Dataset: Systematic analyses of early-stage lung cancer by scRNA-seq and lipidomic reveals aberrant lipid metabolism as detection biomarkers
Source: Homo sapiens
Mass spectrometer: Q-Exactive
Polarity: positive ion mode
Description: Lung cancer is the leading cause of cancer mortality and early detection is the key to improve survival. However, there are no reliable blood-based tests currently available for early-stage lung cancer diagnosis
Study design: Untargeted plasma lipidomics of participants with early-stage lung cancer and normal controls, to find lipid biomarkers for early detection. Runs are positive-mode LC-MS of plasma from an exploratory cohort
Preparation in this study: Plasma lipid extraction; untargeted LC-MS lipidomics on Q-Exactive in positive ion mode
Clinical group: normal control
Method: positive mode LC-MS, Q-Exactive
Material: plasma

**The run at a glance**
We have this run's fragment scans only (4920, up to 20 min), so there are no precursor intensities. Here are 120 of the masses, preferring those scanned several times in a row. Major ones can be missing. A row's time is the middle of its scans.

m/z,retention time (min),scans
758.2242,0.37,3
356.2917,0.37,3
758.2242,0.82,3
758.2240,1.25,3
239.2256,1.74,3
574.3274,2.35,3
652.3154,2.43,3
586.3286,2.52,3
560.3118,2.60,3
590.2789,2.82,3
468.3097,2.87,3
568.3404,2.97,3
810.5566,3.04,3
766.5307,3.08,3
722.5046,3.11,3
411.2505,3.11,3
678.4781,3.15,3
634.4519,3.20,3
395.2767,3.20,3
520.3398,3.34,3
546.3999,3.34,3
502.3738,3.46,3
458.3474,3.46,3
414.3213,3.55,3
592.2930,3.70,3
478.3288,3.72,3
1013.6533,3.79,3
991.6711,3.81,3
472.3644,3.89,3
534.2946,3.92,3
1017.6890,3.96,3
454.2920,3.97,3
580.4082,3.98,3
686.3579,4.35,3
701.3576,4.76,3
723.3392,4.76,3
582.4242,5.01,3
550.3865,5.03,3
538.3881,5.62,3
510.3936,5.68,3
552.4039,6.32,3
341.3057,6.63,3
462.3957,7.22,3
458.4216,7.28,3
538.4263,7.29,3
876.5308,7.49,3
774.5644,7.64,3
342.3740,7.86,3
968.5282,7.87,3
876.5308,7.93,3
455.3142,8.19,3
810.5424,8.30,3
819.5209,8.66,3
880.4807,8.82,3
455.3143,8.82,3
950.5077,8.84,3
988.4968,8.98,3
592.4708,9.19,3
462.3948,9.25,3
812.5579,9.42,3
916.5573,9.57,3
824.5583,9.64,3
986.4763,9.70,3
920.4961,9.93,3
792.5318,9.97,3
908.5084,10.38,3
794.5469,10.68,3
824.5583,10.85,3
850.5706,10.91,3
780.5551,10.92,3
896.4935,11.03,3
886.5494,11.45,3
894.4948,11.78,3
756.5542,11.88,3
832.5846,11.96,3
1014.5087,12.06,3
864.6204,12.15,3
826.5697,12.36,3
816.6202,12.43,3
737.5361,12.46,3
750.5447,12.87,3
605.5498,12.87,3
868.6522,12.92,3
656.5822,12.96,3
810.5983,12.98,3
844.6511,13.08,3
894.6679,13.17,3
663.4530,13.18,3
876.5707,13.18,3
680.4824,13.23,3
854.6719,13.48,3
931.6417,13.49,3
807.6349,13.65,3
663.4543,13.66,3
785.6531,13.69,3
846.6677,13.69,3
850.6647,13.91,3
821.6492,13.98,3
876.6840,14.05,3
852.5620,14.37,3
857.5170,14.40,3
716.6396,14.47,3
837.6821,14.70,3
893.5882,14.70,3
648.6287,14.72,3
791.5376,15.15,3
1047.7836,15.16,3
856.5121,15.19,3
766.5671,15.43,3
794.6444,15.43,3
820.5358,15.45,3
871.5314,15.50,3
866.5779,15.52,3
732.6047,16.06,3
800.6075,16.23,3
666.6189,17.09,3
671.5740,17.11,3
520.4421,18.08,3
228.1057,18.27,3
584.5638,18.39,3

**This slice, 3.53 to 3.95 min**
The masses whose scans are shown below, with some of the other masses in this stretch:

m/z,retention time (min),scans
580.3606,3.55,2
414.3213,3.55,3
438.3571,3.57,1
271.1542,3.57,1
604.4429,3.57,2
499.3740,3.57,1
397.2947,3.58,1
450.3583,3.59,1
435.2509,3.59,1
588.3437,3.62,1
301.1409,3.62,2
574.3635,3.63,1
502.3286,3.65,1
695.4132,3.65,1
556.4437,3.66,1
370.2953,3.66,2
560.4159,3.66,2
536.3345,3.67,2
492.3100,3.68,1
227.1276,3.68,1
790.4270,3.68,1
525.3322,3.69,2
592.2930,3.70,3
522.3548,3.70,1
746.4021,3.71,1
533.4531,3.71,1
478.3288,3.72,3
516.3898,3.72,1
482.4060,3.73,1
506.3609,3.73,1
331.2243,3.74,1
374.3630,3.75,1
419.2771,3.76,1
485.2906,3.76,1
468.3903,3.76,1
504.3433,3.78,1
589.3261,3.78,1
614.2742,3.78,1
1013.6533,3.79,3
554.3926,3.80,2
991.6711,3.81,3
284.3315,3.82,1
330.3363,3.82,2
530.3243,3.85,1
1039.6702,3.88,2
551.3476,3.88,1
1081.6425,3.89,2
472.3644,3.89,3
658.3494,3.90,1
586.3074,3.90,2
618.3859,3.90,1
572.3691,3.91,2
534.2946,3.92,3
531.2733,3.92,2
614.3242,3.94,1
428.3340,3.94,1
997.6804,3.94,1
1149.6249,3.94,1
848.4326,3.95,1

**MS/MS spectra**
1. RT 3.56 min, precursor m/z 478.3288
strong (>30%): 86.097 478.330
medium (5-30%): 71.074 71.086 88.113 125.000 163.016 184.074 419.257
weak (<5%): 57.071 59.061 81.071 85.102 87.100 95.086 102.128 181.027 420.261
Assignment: Likely the lipid LPC 16:0 (C24H50NO7P, [M+H-H2O]+).
Assigned peaks: 57.071 C4H9+ | 71.086 C5H11+ | 85.102 C6H13+ | 86.097 C5H12N+ | 88.113 C5H14N+ | 95.086 C7H11+ | 102.128 C6H16N+ | 125.000 C2H6O4P+ | 163.016 C5H8O4P+ | 181.027 C5H10O5P+ | 419.257 C21H40O6P+ | 478.330 C24H49NO6P+ precursor

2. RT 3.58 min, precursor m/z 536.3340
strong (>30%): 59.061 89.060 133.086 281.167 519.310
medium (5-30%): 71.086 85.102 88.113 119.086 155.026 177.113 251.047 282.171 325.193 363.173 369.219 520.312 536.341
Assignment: Ion formula probably C24H52NNaO8P+. This ion alone may not settle the call.
Assigned peaks: 71.086 C5H11+ | 85.102 C6H13+ | 88.113 C5H14N+ | 89.060 C4H9O2+ | 119.086 C9H11+ | 133.086 C6H13O3+ | 177.113 C8H17O4+ | 519.310 C24H49NaO8P+ | 536.341 C24H52NNaO8P+ precursor

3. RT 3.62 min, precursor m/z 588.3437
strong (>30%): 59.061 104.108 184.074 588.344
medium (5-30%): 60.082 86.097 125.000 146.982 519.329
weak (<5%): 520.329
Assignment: By mass alone: 104.108 C5H14NO+, 86.097 C5H12N+, 60.082 C3H10N+, 59.061 C2H7N2+.

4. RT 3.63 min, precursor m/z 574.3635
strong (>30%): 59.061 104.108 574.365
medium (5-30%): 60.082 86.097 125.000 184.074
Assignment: By mass alone: 104.108 C5H14NO+, 86.097 C5H12N+, 60.082 C3H10N+, 59.061 C2H7N2+.

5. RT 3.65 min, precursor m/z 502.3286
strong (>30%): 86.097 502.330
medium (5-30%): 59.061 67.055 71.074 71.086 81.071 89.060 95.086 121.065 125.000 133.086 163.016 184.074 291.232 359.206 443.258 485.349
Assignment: Ion formula probably C26H49NO6P+.
Assigned peaks: 67.055 C5H7+ | 71.086 C5H11+ | 81.071 C6H9+ | 86.097 C5H12N+ | 95.086 C7H11+ | 121.065 C8H9O+ | 125.000 C2H6O4P+ | 163.016 C5H8O4P+ | 291.232 C19H31O2+ | 443.258 C23H40O6P+ | 502.330 C26H49NO6P+ precursor

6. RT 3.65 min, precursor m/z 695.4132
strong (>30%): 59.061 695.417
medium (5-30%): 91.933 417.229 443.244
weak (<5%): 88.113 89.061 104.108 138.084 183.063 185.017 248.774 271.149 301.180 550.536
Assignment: By mass alone: 104.108 C5H14NO+, 88.113 C5H14N+, 59.061 C2H7N2+.

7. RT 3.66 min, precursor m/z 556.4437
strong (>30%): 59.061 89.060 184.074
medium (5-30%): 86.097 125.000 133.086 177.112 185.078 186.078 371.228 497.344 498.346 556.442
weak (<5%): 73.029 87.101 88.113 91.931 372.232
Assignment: By mass alone: 89.060 C4H9O2+, 86.097 C5H12N+, 59.061 C2H7N2+.

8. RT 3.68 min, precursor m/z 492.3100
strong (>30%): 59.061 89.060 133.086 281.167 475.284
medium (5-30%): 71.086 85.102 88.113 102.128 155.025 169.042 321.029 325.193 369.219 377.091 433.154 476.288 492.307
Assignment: Ion formula probably C25H47ClNO6+.

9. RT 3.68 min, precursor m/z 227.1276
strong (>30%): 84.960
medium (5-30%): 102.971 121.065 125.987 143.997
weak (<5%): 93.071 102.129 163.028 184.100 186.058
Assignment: Ion formula probably C12H19O4+. Some main peaks are unassigned, so the spectrum may be mixed.

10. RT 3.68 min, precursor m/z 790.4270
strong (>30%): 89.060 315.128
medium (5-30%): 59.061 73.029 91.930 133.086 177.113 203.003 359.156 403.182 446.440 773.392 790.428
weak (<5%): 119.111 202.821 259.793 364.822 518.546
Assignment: By mass alone: 89.060 C4H9O2+, 73.029 C3H5O2+, 59.061 C2H7N2+.

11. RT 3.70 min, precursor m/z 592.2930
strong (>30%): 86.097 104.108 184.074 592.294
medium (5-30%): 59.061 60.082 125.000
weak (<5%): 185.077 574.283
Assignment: By mass alone: 104.108 C5H14NO+, 86.097 C5H12N+, 60.082 C3H10N+, 59.061 C2H7N2+.

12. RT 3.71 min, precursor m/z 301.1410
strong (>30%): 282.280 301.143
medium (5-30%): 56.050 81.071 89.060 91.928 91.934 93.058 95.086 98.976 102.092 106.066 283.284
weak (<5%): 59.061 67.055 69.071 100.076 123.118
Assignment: By mass alone: 123.118 C9H15+, 106.066 C7H8N+, 95.086 C7H11+, 89.060 C4H9O2+, 81.071 C6H9+, 69.071 C5H9+, 67.055 C5H7+, 59.061 C2H7N2+, 56.050 C3H6N+.

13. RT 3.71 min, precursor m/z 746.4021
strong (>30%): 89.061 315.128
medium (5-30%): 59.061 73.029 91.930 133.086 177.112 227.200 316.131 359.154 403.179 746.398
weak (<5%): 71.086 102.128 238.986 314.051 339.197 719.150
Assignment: By mass alone: 89.061 C4H9O2+, 73.029 C3H5O2+, 59.061 C2H7N2+.

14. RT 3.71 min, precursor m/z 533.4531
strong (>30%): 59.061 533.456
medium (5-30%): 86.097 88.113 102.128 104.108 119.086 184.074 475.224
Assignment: Composition C32H62NaO4+; not identified further. This ion alone may not settle the call. Some main peaks are unassigned, so the spectrum may be mixed.

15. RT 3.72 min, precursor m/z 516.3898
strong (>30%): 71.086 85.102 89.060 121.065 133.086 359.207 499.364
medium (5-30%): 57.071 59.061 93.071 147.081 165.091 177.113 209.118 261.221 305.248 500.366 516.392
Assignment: Tentatively CCCCCCCCCCc1ccc(OCCOCCOCCOCCOCCOCCO)cc1 or a related isomer (C28H50O7, [M+NH4]+). Likely class: Benzene and substituted derivatives.
Assigned peaks: 57.071 C4H9+ | 71.086 C5H11+ | 85.102 C6H13+ | 93.071 C7H9+ | 121.065 C8H9O+ | 147.081 C10H11O+ | 165.091 C10H13O2+ | 209.118 C12H17O3+ | 261.221 C18H29O+ | 359.207 C18H31O7+ | 499.364 C28H51O7+ | 516.392 C28H54NO7+ precursor
Candidates for C28H50O7 [M+NH4]+, with the chance of each: CCCCCCCCCCc1ccc(OCCOCCOCCOCCOCCOCCO)cc1 (0.19) | CCCCCCCC(C)(C)c1ccc(OCCOCCOCCOCCOCCOCCO)cc1 (in silico) (0.03) | something else (0.78)

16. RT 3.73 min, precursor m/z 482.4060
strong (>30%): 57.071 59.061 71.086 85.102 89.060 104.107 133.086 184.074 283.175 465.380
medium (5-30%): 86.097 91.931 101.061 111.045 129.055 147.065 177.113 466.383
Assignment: Mass differences fit NH3 to 465.380. By mass alone: 104.107 C5H14NO+, 89.060 C4H9O2+, 86.097 C5H12N+, 85.102 C6H13+, 71.086 C5H11+, 59.061 C2H7N2+, 57.071 C4H9+.

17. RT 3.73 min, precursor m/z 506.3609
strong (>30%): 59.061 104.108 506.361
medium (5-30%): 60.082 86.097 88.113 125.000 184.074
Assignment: Likely the lipid LPC O-18:2 (C26H52NO6P, [M+H]+).
Assigned peaks: 60.082 C3H10N+ | 86.097 C5H12N+ | 88.113 C5H14N+ | 104.108 C5H14NO+ | 125.000 C2H6O4P+ | 506.361 C26H53NO6P+ precursor

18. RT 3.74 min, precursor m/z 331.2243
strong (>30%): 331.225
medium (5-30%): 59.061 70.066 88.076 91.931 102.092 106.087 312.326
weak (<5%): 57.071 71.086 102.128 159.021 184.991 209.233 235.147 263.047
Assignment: By mass alone: 106.087 C4H12NO2+, 102.128 C6H16N+, 88.076 C4H10NO+, 71.086 C5H11+, 70.066 C4H8N+, 59.061 C2H7N2+, 57.071 C4H9+. Formula candidates: C16H31N2O5+ 0.35.

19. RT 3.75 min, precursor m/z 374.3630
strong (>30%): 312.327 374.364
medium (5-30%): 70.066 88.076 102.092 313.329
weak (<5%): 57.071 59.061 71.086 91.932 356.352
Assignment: Tentatively 2-[hexadecyl-[2-(2-hydroxyethoxy)ethyl]amino]ethanol, CCCCCCCCCCCCCCCCN(CCO)CCOCCO or a related isomer (C22H47NO3, [M+H]+).
Assigned peaks: 57.071 C4H9+ | 70.066 C4H8N+ | 71.086 C5H11+ | 88.076 C4H10NO+ | 102.092 C5H12NO+ | 312.327 C20H42NO+ | 356.352 C22H46NO2+ | 374.364 C22H48NO3+ precursor

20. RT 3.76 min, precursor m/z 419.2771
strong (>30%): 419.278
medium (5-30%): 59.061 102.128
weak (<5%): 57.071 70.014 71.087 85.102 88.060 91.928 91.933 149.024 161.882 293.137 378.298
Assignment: Composition C23H40NaO5+; not identified further. This ion alone may not settle the call.

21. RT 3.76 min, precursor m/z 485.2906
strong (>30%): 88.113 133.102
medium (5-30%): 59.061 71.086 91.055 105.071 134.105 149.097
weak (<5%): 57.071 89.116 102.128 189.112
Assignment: [M+H]+ of C29H40O6, probably CCCc1ccc(C2OC(C(O)CO)C3OC(c4ccc(CCC)cc4)OC(CCC)C3O2)cc1. Likely class: Benzene and substituted derivatives.
Assigned peaks: 71.086 C5H11+ | 91.055 C7H7+ benzyl/tropylium | 105.071 C8H9+ | 133.102 C10H13+ | 149.097 C10H13O+
Candidates for C29H40O6 [M+H]+, with the chance of each: CCCc1ccc(C2OC(C(O)CO)C3OC(c4ccc(CCC)cc4)OC(CCC)C3O2)cc1 (0.76) | something else (0.24)

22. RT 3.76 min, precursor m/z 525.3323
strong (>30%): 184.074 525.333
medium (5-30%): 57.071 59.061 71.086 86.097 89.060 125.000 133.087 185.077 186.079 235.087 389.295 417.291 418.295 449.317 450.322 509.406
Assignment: By mass alone: 89.060 C4H9O2+, 86.097 C5H12N+, 71.086 C5H11+, 59.061 C2H7N2+, 57.071 C4H9+.

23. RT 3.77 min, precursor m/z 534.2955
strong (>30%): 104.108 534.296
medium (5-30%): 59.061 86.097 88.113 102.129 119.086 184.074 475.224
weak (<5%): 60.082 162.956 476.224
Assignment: Likely the lipid LPC 16:0 (C24H50NO7P, [M+K]+).
Assigned peaks: 86.097 C5H12N+ | 88.113 C5H14N+ | 102.129 C6H16N+ | 104.108 C5H14NO+ | 119.086 C9H11+ | 475.224 C21H41KO7P+ | 534.296 C24H50KNO7P+ precursor

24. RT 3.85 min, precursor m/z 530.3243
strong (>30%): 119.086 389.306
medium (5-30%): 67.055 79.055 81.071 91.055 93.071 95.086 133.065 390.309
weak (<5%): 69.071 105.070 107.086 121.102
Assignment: [M+H]+ of LPE 22:4, C27H48NO7P (rule-based lipid annotation). The chain is known only by its carbons and double bonds.
Assigned peaks: 67.055 C5H7+ | 79.055 C6H7+ | 81.071 C6H9+ | 91.055 C7H7+ | 93.071 C7H9+ | 95.086 C7H11+ | 105.070 C8H9+ | 119.086 C9H11+ | 133.065 C9H9O+ | 389.306 C25H41O3+

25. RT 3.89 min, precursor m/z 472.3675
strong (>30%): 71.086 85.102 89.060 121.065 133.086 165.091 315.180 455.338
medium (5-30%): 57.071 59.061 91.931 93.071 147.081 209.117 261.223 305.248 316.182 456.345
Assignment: Ion C26H50NO6+, likely [M+NH4]+ of C26H46O6; structure open. Likely class: Benzene and substituted derivatives.
Assigned peaks: 57.071 C4H9+ | 71.086 C5H11+ | 85.102 C6H13+ | 93.071 C7H9+ | 121.065 C8H9O+ | 147.081 C10H11O+ | 165.091 C10H13O2+ | 209.117 C12H17O3+ | 315.180 C16H27O6+ | 455.338 C26H47O6+
Candidates for C26H46O6 [M+NH4]+, with the chance of each: CCCCCCCC(C)(C)c1ccc(OCCOCCOCCOCCOCCO)cc1 (in silico) (0.07) | CCCCCCCCCCc1ccc(OCCOCCOCCOCCOCCO)cc1 (in silico) (0.06) | something else (0.87)

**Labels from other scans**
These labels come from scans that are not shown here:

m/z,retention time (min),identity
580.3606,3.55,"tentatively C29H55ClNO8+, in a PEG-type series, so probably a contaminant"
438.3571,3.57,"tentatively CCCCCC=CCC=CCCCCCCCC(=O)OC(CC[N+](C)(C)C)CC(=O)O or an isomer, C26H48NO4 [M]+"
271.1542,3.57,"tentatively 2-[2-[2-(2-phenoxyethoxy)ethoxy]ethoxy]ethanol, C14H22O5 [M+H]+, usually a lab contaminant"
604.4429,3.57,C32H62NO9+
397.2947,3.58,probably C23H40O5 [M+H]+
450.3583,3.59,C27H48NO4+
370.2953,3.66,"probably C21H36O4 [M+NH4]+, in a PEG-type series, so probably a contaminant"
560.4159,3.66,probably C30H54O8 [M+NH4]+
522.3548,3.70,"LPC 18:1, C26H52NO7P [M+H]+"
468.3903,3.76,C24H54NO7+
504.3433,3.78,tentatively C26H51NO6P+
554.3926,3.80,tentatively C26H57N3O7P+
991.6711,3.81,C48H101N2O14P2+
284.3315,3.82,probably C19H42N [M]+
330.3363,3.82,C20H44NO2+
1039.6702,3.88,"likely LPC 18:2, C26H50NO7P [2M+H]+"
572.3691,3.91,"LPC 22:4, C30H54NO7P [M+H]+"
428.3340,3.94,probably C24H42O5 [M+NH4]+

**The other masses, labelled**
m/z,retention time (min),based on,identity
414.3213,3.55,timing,probably [M+NH4]+ of the molecule that gives 397.2947 (C23H40O5)
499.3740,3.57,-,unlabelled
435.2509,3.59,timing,probably [M+K]+ of the molecule that gives 397.2947 (C23H40O5)
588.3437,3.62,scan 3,unlabelled
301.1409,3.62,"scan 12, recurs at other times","unlabelled (perhaps background, or a peak's tail)"
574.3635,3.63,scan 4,unlabelled
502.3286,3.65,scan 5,tentatively C26H49NO6P+
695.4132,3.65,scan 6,unlabelled
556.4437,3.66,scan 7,unlabelled
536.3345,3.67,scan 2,"tentatively C24H52NNaO8P+, in a PEG-type series, so probably a contaminant"
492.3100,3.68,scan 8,"tentatively C25H47ClNO6+, in a PEG-type series, so probably a contaminant"
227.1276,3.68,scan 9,tentatively C12H19O4+ (the spectrum may be mixed)
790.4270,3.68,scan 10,unlabelled
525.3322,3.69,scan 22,unlabelled
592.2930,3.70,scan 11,unlabelled
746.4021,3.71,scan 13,unlabelled
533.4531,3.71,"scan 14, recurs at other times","probably C32H62NaO4+ (the spectrum may be mixed) (perhaps background, or a peak's tail)"
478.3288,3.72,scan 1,"likely LPC 16:0, C24H50NO7P [M+H-H2O]+"
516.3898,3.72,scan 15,"tentatively CCCCCCCCCCc1ccc(OCCOCCOCCOCCOCCOCCO)cc1 or an isomer, C28H50O7 [M+NH4]+, usually a lab contaminant"
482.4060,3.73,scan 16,unlabelled
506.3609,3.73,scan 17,"likely LPC O-18:2, C26H52NO6P [M+H]+"
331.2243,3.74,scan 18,unlabelled
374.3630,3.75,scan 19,"tentatively 2-[hexadecyl-[2-(2-hydroxyethoxy)ethyl]amino]ethanol or an isomer, C22H47NO3 [M+H]+, usually a lab contaminant"
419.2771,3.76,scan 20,probably C23H40NaO5+
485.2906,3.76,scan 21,"likely CCCc1ccc(C2OC(C(O)CO)C3OC(c4ccc(CCC)cc4)OC(CCC)C3O2)cc1, C29H40O6 [M+H]+"
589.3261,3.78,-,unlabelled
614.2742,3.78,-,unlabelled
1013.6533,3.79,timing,probably [2M+Na]+ of the molecule that gives 478.3288 (likely LPC 16:0)
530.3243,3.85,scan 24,"LPE 22:4, C27H48NO7P [M+H]+"
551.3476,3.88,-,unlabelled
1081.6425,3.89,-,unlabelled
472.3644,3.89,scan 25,probably C26H46O6 [M+NH4]+
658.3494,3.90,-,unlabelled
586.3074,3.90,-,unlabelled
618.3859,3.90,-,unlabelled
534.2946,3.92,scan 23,"likely LPC 16:0, C24H50NO7P [M+K]+"
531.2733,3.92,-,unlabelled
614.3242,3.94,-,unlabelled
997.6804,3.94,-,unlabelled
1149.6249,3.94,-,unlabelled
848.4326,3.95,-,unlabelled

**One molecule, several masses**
- At 3.58 min, 3 masses probably come from one molecule, C23H40O5: 397.2947 [M+H]+, 414.3213 [M+NH4]+ and 435.2509 [M+K]+.
- At 3.72 min, 2 masses probably come from one molecule, likely LPC 16:0 (C24H50NO7P): 478.3288 [M+H-H2O]+ and 1013.6533 [2M+Na]+.